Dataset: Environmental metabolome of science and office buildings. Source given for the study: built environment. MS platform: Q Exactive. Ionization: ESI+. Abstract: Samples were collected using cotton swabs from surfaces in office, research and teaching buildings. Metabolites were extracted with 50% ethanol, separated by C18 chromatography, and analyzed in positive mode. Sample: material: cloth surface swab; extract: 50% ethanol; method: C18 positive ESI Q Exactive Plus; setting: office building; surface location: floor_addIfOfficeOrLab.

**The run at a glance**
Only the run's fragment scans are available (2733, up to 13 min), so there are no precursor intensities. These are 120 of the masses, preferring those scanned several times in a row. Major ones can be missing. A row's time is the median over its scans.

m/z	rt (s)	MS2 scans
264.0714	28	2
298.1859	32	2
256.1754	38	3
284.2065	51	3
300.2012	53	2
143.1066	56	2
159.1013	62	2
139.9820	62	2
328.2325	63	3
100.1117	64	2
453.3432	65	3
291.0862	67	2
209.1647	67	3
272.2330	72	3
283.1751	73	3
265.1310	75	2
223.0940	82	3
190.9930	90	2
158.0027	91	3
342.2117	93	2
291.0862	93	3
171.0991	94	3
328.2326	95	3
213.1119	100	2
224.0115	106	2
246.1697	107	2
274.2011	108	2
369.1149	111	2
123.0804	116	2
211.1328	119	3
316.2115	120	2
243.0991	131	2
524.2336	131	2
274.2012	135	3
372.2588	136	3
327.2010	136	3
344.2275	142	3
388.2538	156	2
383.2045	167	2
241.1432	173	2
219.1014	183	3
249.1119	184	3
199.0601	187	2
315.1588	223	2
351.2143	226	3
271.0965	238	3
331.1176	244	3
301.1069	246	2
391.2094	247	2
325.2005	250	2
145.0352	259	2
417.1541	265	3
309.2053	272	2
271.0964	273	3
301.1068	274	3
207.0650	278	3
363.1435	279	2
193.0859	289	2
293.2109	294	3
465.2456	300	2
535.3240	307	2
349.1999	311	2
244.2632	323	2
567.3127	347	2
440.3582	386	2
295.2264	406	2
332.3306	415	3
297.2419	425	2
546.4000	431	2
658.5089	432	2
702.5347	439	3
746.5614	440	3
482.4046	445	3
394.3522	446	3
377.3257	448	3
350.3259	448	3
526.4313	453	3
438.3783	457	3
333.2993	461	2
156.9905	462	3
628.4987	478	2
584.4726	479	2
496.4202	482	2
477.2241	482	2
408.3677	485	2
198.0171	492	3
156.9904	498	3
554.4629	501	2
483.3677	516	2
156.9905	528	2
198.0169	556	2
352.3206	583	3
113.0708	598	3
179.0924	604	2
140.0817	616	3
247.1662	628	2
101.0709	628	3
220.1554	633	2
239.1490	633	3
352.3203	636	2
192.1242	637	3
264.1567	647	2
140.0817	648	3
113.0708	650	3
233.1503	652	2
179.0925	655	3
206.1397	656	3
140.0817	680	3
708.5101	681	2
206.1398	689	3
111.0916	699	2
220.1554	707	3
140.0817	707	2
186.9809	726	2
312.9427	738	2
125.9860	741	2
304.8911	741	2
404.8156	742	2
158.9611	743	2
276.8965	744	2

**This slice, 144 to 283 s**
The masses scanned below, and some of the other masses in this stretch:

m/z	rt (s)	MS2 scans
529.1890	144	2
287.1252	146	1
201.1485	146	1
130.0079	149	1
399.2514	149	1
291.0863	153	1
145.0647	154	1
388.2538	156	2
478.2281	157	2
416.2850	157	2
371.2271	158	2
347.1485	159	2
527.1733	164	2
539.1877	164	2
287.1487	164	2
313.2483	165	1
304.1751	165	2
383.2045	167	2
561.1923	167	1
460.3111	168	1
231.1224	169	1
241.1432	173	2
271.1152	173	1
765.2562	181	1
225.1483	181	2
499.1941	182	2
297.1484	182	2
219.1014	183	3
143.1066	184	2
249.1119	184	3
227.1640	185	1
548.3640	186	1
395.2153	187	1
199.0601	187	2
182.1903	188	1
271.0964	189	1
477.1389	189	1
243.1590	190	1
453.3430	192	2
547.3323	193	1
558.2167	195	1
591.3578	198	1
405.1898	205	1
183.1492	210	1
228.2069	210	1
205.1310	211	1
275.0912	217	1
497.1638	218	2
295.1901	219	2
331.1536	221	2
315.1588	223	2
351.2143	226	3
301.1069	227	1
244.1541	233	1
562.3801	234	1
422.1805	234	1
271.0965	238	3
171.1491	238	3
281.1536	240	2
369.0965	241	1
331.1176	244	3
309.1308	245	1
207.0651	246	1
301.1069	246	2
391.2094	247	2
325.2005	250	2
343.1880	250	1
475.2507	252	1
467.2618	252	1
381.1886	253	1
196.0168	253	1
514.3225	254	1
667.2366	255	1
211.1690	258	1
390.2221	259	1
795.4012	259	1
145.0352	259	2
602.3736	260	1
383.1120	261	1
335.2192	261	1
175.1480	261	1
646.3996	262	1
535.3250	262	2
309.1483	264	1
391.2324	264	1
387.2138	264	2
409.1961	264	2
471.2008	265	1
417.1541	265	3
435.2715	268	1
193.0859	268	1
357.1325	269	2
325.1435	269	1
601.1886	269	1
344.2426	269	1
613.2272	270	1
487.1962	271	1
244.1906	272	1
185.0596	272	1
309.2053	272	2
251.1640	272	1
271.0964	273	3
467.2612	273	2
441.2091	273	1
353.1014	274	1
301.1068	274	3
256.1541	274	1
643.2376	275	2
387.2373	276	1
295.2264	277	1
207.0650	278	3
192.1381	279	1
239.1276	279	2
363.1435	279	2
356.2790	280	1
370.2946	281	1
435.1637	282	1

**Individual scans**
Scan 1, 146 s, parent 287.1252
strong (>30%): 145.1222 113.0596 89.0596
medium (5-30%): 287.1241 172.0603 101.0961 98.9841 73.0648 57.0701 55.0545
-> Peaks explained: 145.1222 C8H17O2+, 113.0596 C6H9O2+, 101.0961 C6H13O+, 89.0596 C4H9O2+, 57.0701 C4H9+, 55.0545 C4H7+. Ion C10H24O7P+, likely [M+H]+ of C10H23O7P; structure open. (p = 0.90). Class: Organic phosphoric acids and derivatives.
Structure candidates for C10H23O7P [M+H]+, most likely first: CCCCOCCOCCOP(=O)(O)OCCO (in silico) 0.09; 2-[2-(2-butoxyethoxy)ethoxy]ethyl dihydrogen phosphate, CCCCOCCOCCOCCOP(=O)(O)O (in silico) 0.06; other 0.85

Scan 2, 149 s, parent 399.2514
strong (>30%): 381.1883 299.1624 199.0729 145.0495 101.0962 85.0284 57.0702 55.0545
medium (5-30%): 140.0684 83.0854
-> Fragment formulas: 199.0729 C6H16O5P+, 57.0702 C4H9+. [M+H]+ of C18H39O7P, probably Tri(butoxyethyl)phosphate, CCCCOCCOP(=O)(OCCOCCCC)OCCOCCCC. (p = 0.88). Class: Organic phosphoric acids and derivatives.
Structure candidates for C18H39O7P [M+H]+, most likely first: Tri(butoxyethyl)phosphate, CCCCOCCOP(=O)(OCCOCCCC)OCCOCCCC 0.88; other 0.12

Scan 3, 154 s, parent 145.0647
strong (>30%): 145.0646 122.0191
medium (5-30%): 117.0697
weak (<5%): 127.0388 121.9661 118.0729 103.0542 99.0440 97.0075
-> Mass differences fit CO to 117.0697. The ion is C10H9O+. This scan alone may not settle the call.

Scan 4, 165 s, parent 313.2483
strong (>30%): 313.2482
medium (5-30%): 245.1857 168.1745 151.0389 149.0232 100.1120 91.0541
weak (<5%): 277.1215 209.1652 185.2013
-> Mass differences fit C5H8 to 245.1857. Assigned ions: 168.1745 C11H22N+, 151.0389 C8H7O3+, 100.1120 C6H14N+, 91.0541 C7H7+. Ion formula probably C17H33N2O3+. (p = 0.76)

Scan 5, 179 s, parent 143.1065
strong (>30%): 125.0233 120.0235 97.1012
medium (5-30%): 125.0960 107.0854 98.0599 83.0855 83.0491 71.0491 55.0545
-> Mass differences fit H2O to 125.0960, 2 H2O to 107.0854, CH2O2 to 97.1012, C2H4O2 to 83.0855. Fragments: 97.1012 C7H13+, 71.0491 C4H7O+, 55.0545 C4H7+. The ion is C8H15O2+. May be an in-source fragment. (p = 1.00)

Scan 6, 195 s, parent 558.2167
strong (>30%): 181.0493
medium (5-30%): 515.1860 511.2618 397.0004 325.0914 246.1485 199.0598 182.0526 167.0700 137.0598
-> Fragment formulas: 199.0598 C9H11O5+, 181.0493 C9H9O4+, 167.0700 C9H11O3+. Ion formula probably C25H36NO13+. (p = 0.51)

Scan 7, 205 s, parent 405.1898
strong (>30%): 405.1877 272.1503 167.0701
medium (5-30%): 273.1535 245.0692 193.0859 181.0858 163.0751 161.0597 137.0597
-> Assigned product ions: 193.0859 C11H13O3+, 167.0701 C9H11O3+, 163.0751 C10H11O2+, 161.0597 C10H9O2+. Ion formula probably C22H29O7+. (p = 0.56)

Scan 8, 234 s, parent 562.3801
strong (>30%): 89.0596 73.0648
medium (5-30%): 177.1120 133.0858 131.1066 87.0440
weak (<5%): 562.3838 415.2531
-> Peaks explained: 89.0596 C4H9O2+, 73.0648 C4H9O+. Ion formula probably C25H56NO12+. (p = 0.51)

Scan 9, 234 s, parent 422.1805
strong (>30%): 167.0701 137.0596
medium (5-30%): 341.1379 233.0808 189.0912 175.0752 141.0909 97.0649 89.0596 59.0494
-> Fragment formulas: 233.0808 C13H13O4+, 167.0701 C9H11O3+, 141.0909 C8H13O2+, 137.0596 C8H9O2+. Tentatively COc1cc(CC2COC(=O)C2(O)Cc2cc(OC)c(O)c(OC)c2)ccc1O or a related isomer (C21H24O8, [M+NH4]+). (p = 0.51).
Structure candidates for C21H24O8 [M+NH4]+, most likely first: COc1cc(CC2COC(=O)C2(O)Cc2cc(OC)c(O)c(OC)c2)ccc1O 0.30; COc1cc(CC2(O)C(=O)OCC2Cc2cc(OC)c(O)c(OC)c2)ccc1O 0.08; other 0.62

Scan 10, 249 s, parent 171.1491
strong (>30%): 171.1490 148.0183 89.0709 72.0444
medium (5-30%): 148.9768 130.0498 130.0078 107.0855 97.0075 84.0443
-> Ion C9H19N2O+, likely [M+H]+ of C9H18N2O; structure open. This scan alone may not settle the call. (p = 0.76)

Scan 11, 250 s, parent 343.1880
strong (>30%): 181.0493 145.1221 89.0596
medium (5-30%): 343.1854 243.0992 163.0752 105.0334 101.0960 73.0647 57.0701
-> Ion formula probably C14H32O7P+. The call may need more than this one scan. (p = 0.61).
Structure candidates for C14H31O7P [M+H]+, most likely first: bis(2-butoxyethyl) 2-hydroxyethyl phosphate, CCCCOCCOP(=O)(OCCO)OCCOCCCC 0.12; other 0.88

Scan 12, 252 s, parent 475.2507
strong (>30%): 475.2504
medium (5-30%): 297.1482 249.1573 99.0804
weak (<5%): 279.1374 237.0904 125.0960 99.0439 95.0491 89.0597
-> Ion formula probably C21H40NaO10+. Another ion of the same compound would help confirm this.

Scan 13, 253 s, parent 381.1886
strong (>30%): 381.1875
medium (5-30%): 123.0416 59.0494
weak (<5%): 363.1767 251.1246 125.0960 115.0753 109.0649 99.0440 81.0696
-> Fragments with one fitting formula: 125.0960 C8H13O+, 115.0753 C6H11O2+, 109.0649 C7H9O+, 99.0440 C5H7O2+, 59.0494 C3H7O+. Candidate ion formulas, none certain: C18H30NaO7+, score 0.45.

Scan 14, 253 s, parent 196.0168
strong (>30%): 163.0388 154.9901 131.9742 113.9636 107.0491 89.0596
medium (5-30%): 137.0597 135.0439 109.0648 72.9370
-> Probably not a sample metabolite as such: iron adduct ion, FeC6H10N3O+. (p = 0.60)

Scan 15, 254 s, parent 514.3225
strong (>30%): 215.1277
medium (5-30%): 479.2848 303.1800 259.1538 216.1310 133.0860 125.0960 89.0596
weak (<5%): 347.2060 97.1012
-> Mass differences fit H2O + NH3 to 479.2848. Peaks explained: 479.2848 C23H43O10+, 259.1538 C13H23O5+, 215.1277 C11H19O4+, 89.0596 C4H9O2+. Ion C23H48NO11+, likely [M+NH4]+ of C23H44O11; structure open. (p = 0.87).
Structure candidates for C23H44O11 [M+NH4]+, most likely first: O=C(O)CCCCCCCC(=O)OCCOCCOCCOCCOCCOCCOCCO (in silico) 0.15; O=C(CCCCCCCC(=O)OCCOCCOCCOCCO)OCCOCCOCCO (in silico) 0.07; other 0.78

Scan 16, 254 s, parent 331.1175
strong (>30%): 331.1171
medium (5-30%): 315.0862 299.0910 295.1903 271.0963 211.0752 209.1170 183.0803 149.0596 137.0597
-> Mass differences fit CH4O to 299.0910, C2H4O2 to 271.0963. Assigned ions: 315.0862 C17H15O6+, 299.0910 C17H15O5+, 271.0963 C16H15O4+, 211.0752 C14H11O2+, 149.0596 C9H9O2+, 137.0597 C8H9O2+. Ion C18H19O6+, likely [M+H]+ of C18H18O6; structure open. (p = 0.87)

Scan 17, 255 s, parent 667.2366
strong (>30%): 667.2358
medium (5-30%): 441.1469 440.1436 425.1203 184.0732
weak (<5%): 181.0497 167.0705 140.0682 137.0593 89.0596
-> Fragment formulas: 425.1203 C21H22NaO8+, 181.0497 C9H9O4+, 167.0705 C9H11O3+, 137.0593 C8H9O2+, 89.0596 C4H9O2+. Tentatively COc1cc(C(O)C(CO)Oc2c(OC)cc(C3OCC4C(c5cc(OC)c(O)c(OC)c5)OCC34)cc2OC)cc(OC)c1O or a related isomer (C33H40O13, [M+Na]+). (p = 0.52). Class: Furanoid lignans.
Structure candidates for C33H40O13 [M+Na]+, most likely first: COc1cc(C(O)C(CO)Oc2c(OC)cc(C3OCC4C(c5cc(OC)c(O)c(OC)c5)OCC34)cc2OC)cc(OC)c1O 0.32; COc1cc(C2OCC3C(c4cc(OC)c(OC(CO)C(O)c5ccc(OC)c(O)c5OC)c(OC)c4)OCC23)cc(OC)c1O 0.21; other 0.47

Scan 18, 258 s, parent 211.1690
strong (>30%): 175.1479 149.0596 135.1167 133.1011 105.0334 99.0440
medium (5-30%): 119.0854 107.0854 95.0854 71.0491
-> Fragment formulas: 175.1479 C13H19+, 135.1167 C10H15+, 133.1011 C10H13+, 107.0854 C8H11+, 99.0440 C5H7O2+, 71.0491 C4H7O+. Ion C13H23O2+, likely [M+H]+ of C13H22O2; structure open. (p = 0.99)

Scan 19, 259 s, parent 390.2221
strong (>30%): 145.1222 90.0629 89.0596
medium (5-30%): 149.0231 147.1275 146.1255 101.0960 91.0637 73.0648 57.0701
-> Fragments with one fitting formula: 145.1222 C8H17O2+, 101.0960 C6H13O+, 89.0596 C4H9O2+, 73.0648 C4H9O+, 57.0701 C4H9+. Commonly read as 89.0596 (polyethylene glycol unit), though other structures fit.

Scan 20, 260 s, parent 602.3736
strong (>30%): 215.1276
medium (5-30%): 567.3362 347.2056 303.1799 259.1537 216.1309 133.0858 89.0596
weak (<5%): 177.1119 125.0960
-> Peaks explained: 259.1537 C13H23O5+, 215.1276 C11H19O4+, 133.0858 C6H13O3+, 89.0596 C4H9O2+. Ion C27H56NO13+, likely [M+NH4]+ of C27H52O13; structure open. (p = 0.98).
Structure candidates for C27H52O13 [M+NH4]+, most likely first: O=C(O)CCCCCCCC(=O)OCCOCCOCCOCCOCCOCCOCCOCCOCCO (in silico) 0.15; O=C(CCCCCCCC(=O)OCCOCCOCCOCCOCCO)OCCOCCOCCOCCO (in silico) 0.07; other 0.78

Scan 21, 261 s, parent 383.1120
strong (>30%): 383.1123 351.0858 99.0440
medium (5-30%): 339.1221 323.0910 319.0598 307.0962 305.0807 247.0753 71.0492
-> Fragment formulas: 351.0858 C20H15O6+, 99.0440 C5H7O2+. The ion is C21H19O7+. (p = 0.93)

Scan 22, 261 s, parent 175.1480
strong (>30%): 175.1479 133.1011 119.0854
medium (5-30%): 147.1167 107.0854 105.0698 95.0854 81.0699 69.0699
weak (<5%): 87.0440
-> Appears at about the same time as scan 18, and the two masses fit one molecule, C13H22O2, as [M+H]+ there and [M+H-2H2O]+ here. That would make the ion C13H19+.

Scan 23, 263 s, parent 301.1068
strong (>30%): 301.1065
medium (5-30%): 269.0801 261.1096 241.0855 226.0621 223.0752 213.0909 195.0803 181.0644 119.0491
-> Fragments: 269.0801 C16H13O4+, 241.0855 C15H13O3+, 213.0909 C14H13O2+, 195.0803 C14H11O+, 181.0644 C13H9O+, 119.0491 C8H7O+. Ion C17H17O5+, likely [M+H]+ of C17H16O5; structure open. (p = 0.97)

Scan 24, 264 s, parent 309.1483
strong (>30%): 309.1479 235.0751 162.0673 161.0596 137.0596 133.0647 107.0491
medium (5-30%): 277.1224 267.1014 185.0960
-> Assigned product ions: 235.0751 C16H11O2+, 137.0596 C8H9O2+. The ion is C20H21O3+. (p = 0.98)

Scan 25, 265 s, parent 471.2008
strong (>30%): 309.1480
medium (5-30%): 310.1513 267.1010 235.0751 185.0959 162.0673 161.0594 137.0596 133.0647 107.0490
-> Fragments: 309.1480 C20H21O3+, 137.0596 C8H9O2+, 133.0647 C9H9O+. Ion formula probably C26H31O8+. (p = 0.75)

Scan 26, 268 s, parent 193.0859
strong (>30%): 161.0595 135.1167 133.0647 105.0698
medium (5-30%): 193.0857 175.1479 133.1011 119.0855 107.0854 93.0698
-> Assigned ions: 161.0595 C10H9O2+, 133.0647 C9H9O+, 107.0854 C8H11+, 105.0698 C8H9+. The ion is C11H13O3+. (p = 1.00)

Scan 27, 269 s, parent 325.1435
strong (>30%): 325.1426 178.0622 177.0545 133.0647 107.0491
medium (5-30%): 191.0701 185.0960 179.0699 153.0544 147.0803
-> Assigned product ions: 177.0545 C10H9O3+, 133.0647 C9H9O+, 107.0491 C7H7O+. The ion is C20H21O4+. (p = 0.99)

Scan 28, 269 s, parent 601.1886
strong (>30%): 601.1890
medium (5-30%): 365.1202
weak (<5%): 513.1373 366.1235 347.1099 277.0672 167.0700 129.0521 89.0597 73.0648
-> Tentatively O=C(OCCOCCO)c1ccccc1C(=O)OCCOCCOC(=O)c1ccccc1C(=O)OCCOCCO (C28H34O13, [M+Na]+). (p = 0.69). Class: Carboxylic acids and derivatives.
Structure candidates for C28H34O13 [M+Na]+, most likely first: O=C(OCCOCCO)c1ccccc1C(=O)OCCOCCOC(=O)c1ccccc1C(=O)OCCOCCO 0.69; other 0.31

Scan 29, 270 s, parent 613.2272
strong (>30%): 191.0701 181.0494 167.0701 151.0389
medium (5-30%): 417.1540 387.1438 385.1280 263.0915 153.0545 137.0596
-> Assigned product ions: 191.0701 C11H11O3+, 181.0494 C9H9O4+, 167.0701 C9H11O3+. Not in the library, but it fragments like HDPP-syringaresinol (COc1cc(C(=O)C(CO)Oc2c(OC)cc(C3OCC4C(c5cc(OC)c(O)c(OC)c5)OCC34)cc2OC)cc(OC)c1O) offset by -30.0106 = -CH2O. Ion C32H37O12+, neutral C32H36O12. Treat the relationship as a lead only.

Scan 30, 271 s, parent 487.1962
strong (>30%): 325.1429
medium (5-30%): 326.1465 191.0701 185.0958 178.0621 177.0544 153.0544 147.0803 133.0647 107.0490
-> The ion is best explained as C26H31O9+.

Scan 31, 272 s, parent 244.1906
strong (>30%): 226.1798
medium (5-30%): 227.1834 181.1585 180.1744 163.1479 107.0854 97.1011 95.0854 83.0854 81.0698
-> Fragments: 226.1798 C13H24NO2+, 180.1744 C12H22N+. Ion C13H26NO3+, likely [M+H]+ of C13H25NO3; structure open. (p = 0.98). Class: Fatty Acyls.
Structure candidates for C13H25NO3 [M+H]+, most likely first: 13-amino-13-oxotridecanoic acid, NC(=O)CCCCCCCCCCCC(=O)O (in silico) 0.21; other 0.79

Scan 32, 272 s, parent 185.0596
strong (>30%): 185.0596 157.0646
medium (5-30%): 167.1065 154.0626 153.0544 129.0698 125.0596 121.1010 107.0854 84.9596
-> Mass differences fit CO to 157.0646. Peaks explained: 157.0646 C11H9O+, 129.0698 C10H9+. The ion is C12H9O2+.

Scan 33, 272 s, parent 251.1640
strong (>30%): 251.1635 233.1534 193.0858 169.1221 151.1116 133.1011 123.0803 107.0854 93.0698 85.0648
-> Assigned ions: 233.1534 C15H21O2+, 93.0698 C7H9+. The ion is C15H23O3+. (p = 1.00)

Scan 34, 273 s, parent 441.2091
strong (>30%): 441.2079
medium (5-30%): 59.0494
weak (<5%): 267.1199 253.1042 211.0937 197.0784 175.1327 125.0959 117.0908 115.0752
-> Assigned ions: 211.0937 C9H16NaO4+, 59.0494 C3H7O+. Ion C20H34NaO9+, likely [M+Na]+ of C20H34O9; structure open. (p = 0.96)

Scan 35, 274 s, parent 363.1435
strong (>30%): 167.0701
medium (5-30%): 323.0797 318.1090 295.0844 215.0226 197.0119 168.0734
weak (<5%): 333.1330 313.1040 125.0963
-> Peaks explained: 333.1330 C18H21O6+, 167.0701 C9H11O3+. Ion C19H23O7+, likely [M+H]+ of C19H22O7; structure open. (p = 0.93)

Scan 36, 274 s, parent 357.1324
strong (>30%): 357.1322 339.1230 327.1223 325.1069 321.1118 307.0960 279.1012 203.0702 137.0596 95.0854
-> Assigned ions: 325.1069 C19H17O5+, 307.0960 C19H15O4+, 137.0596 C8H9O2+, 95.0854 C7H11+. The ion is C20H21O6+. (p = 1.00)

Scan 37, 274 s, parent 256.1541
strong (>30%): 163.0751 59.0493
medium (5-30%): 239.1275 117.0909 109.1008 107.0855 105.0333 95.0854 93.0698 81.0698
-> Fragment formulas: 163.0751 C10H11O2+, 117.0909 C6H13O2+, 105.0333 C7H5O+, 59.0493 C3H7O+. The ion is C13H22NO4+. (p = 1.00) Class: Benzene and substituted derivatives.

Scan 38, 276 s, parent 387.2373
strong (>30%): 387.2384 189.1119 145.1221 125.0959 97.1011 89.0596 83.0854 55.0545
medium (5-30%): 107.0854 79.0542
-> Assigned ions: 189.1119 C9H17O4+, 145.1221 C8H17O2+, 125.0959 C8H13O+, 97.1011 C7H13+, 89.0596 C4H9O2+, 55.0545 C4H7+. The ion is C20H35O7+. (p = 1.00)

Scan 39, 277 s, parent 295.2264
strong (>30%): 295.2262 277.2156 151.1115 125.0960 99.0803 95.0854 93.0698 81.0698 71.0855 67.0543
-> Peaks explained: 277.2156 C18H29O2+, 99.0803 C6H11O+, 71.0855 C5H11+. The ion is C18H31O3+. (p = 1.00) Class: Fatty Acyls.

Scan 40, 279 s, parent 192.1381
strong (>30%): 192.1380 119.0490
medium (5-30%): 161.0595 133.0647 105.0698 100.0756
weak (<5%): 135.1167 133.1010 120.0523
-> The ion is C12H18NO+. (p = 1.00)

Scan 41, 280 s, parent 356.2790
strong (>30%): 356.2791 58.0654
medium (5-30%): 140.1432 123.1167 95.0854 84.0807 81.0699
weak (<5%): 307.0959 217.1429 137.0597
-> Peaks explained: 140.1432 C9H18N+, 123.1167 C9H15+, 81.0699 C6H9+, 58.0654 C3H8N+. Ion C20H38NO4+, likely [M+H]+ of C20H37NO4; structure open. (p = 0.97). Class: Fatty Acyls.
Structure candidates for C20H37NO4 [M+H]+, most likely first: COC(=O)CCCCCCCCC(=O)OC1CC(C)(C)NC(C)(C)C1 (in silico) 0.11; CCC(C)(CC(C)(C)C(=O)OC)C(=O)OC1CC(C)(C)NC(C)(C)C1 0.03; other 0.86

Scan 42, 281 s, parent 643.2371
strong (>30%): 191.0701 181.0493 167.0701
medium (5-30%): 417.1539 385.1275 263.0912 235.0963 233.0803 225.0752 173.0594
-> Fragments: 417.1539 C22H25O8+, 191.0701 C11H11O3+, 181.0493 C9H9O4+, 167.0701 C9H11O3+. Ion C33H39O13+, likely [M+H]+ of C33H38O13; structure open. (p = 0.88) Class: Furanoid lignans.

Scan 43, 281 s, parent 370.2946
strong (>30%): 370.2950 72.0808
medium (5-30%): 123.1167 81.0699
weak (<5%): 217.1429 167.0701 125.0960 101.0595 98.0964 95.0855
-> Peaks explained: 123.1167 C9H15+, 81.0699 C6H9+, 72.0808 C4H10N+. Level 3: C21H39NO4 | [M+H]+ | Methyl 1,2,2,6,6-pentamethyl-4-piperidinyl sebacate or isomer | COC(=O)CCCCCCCCC(=O)OC1CC(C)(C)N(C)C(C)(C)C1

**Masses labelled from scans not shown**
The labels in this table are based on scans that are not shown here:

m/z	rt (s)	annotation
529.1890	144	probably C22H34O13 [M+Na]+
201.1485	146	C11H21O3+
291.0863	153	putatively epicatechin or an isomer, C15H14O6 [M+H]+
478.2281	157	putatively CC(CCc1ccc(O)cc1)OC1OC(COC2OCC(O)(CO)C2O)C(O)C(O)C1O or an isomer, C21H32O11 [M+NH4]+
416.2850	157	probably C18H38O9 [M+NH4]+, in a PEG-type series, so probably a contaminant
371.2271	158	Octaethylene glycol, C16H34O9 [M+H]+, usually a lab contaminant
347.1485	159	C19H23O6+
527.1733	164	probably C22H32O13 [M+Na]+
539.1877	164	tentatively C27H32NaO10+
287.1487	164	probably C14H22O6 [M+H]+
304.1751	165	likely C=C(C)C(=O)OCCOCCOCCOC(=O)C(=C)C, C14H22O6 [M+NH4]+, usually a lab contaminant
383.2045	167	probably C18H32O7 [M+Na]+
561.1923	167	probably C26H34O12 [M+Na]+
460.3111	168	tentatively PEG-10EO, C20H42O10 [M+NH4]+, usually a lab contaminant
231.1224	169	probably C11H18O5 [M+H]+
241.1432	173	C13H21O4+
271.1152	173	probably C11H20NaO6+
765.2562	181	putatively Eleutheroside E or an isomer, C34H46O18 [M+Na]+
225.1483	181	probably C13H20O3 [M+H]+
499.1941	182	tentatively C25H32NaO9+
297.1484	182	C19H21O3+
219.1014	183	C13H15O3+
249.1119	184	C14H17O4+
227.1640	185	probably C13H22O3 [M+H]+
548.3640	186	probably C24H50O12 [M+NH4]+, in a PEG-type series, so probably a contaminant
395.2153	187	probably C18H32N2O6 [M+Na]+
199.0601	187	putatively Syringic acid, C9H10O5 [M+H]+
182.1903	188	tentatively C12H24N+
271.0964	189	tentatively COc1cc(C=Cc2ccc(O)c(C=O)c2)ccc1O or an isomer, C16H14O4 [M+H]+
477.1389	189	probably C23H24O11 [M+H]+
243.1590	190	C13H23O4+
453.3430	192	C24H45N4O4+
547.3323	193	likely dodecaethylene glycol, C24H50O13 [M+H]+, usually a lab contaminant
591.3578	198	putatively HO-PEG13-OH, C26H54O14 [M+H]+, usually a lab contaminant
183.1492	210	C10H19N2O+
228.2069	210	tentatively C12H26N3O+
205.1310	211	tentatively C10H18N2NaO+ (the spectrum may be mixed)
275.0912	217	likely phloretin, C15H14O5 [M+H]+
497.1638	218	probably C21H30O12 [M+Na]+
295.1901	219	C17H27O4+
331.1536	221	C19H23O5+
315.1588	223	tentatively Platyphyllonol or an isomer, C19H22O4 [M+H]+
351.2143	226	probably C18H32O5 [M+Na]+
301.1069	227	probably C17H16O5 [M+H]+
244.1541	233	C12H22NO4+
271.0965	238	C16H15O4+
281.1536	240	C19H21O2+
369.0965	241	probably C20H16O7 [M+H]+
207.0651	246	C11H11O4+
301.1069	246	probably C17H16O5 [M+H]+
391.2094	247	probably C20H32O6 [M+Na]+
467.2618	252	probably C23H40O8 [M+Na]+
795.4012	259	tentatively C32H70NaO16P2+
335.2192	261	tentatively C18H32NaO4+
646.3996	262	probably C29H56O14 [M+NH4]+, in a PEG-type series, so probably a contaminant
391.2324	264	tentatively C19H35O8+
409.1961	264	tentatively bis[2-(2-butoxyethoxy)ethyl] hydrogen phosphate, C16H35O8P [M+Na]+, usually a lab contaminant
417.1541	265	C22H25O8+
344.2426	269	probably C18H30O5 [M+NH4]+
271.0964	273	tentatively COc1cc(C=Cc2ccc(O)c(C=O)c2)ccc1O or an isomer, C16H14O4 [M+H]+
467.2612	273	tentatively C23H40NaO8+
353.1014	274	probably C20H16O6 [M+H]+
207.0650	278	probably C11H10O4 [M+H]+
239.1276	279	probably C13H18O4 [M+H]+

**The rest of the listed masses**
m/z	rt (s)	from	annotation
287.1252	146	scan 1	probably C10H23O7P [M+H]+
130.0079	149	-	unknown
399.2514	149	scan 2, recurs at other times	likely Tri(butoxyethyl)phosphate, C18H39O7P [M+H]+, usually a lab contaminant (perhaps background, or a peak's tail)
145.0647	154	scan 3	probably C10H9O+
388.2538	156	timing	probably [M+NH4]+ of the molecule that gives 371.2271 (Octaethylene glycol), usually a lab contaminant
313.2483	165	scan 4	tentatively C17H33N2O3+
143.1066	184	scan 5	C8H15O2+
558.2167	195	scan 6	tentatively C25H36NO13+
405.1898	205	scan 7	tentatively C22H29O7+
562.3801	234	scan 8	tentatively C25H56NO12+
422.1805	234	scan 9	tentatively COc1cc(CC2COC(=O)C2(O)Cc2cc(OC)c(O)c(OC)c2)ccc1O or an isomer, C21H24O8 [M+NH4]+
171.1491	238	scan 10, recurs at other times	probably C9H18N2O [M+H]+ (perhaps background, or a peak's tail)
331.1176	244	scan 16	probably C18H18O6 [M+H]+
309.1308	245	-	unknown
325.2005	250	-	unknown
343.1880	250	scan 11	tentatively C14H32O7P+
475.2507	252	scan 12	tentatively C21H40NaO10+
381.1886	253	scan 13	unknown
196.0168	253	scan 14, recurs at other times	probably an iron adduct ion (perhaps background, or a peak's tail)
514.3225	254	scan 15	probably C23H44O11 [M+NH4]+, in a PEG-type series, so probably a contaminant
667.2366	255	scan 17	tentatively COc1cc(C(O)C(CO)Oc2c(OC)cc(C3OCC4C(c5cc(OC)c(O)c(OC)c5)OCC34)cc2OC)cc(OC)c1O or an isomer, C33H40O13 [M+Na]+
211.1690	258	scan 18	probably C13H22O2 [M+H]+
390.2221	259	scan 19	unknown
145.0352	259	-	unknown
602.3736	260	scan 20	probably C27H52O13 [M+NH4]+, in a PEG-type series, so probably a contaminant
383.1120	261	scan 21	C21H19O7+
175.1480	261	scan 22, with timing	probably [M+H-2H2O]+ of the molecule that gives 211.1690 (C13H22O2)
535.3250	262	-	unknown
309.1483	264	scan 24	C20H21O3+
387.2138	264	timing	probably [M+H]+ of the molecule that gives 409.1961 (C16H35O8P), usually a lab contaminant
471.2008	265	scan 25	tentatively C26H31O8+
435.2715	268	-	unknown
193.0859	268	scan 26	C11H13O3+
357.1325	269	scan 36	C20H21O6+
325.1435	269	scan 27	C20H21O4+
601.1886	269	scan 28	tentatively O=C(OCCOCCO)c1ccccc1C(=O)OCCOCCOC(=O)c1ccccc1C(=O)OCCOCCO, C28H34O13 [M+Na]+, usually a lab contaminant
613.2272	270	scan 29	C32H37O12+
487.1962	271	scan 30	C26H31O9+
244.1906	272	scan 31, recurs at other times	probably C13H25NO3 [M+H]+ (perhaps background, or a peak's tail)
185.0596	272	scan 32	probably C12H9O2+
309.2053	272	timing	probably [M+H-H2O]+ of the molecule that gives 344.2426 (C18H30O5)
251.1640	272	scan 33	C15H23O3+
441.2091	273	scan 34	probably C20H34O9 [M+Na]+
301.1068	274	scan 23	probably C17H16O5 [M+H]+
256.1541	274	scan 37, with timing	probably [M+NH4]+ of the molecule that gives 239.1276 (C13H18O4)
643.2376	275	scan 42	probably C33H38O13 [M+H]+
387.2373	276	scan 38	C20H35O7+
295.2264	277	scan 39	C18H31O3+
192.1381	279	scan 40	C12H18NO+
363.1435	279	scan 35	probably C19H22O7 [M+H]+
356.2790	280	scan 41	probably C20H37NO4 [M+H]+
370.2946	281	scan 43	tentatively Methyl 1,2,2,6,6-pentamethyl-4-piperidinyl sebacate or an isomer, C21H39NO4 [M+H]+, usually a lab contaminant
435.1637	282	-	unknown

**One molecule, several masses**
- At 158 s, 2 masses probably come from one molecule, Octaethylene glycol (C16H34O9), usually a lab contaminant: 371.2271 [M+H]+ and 388.2538 [M+NH4]+.
- At 258 s, 2 masses probably come from one molecule, C13H22O2: 211.1690 [M+H]+ and 175.1480 [M+H-2H2O]+.
- At 264 s, 2 masses probably come from one molecule, tentatively bis[2-(2-butoxyethoxy)ethyl] hydrogen phosphate (C16H35O8P), usually a lab contaminant: 409.1961 [M+Na]+ and 387.2138 [M+H]+.
- At 269 s, 2 masses probably come from one molecule, C18H30O5: 344.2426 [M+NH4]+ and 309.2053 [M+H-H2O]+.
- At 279 s, 2 masses probably come from one molecule, C13H18O4: 239.1276 [M+H]+ and 256.1541 [M+NH4]+.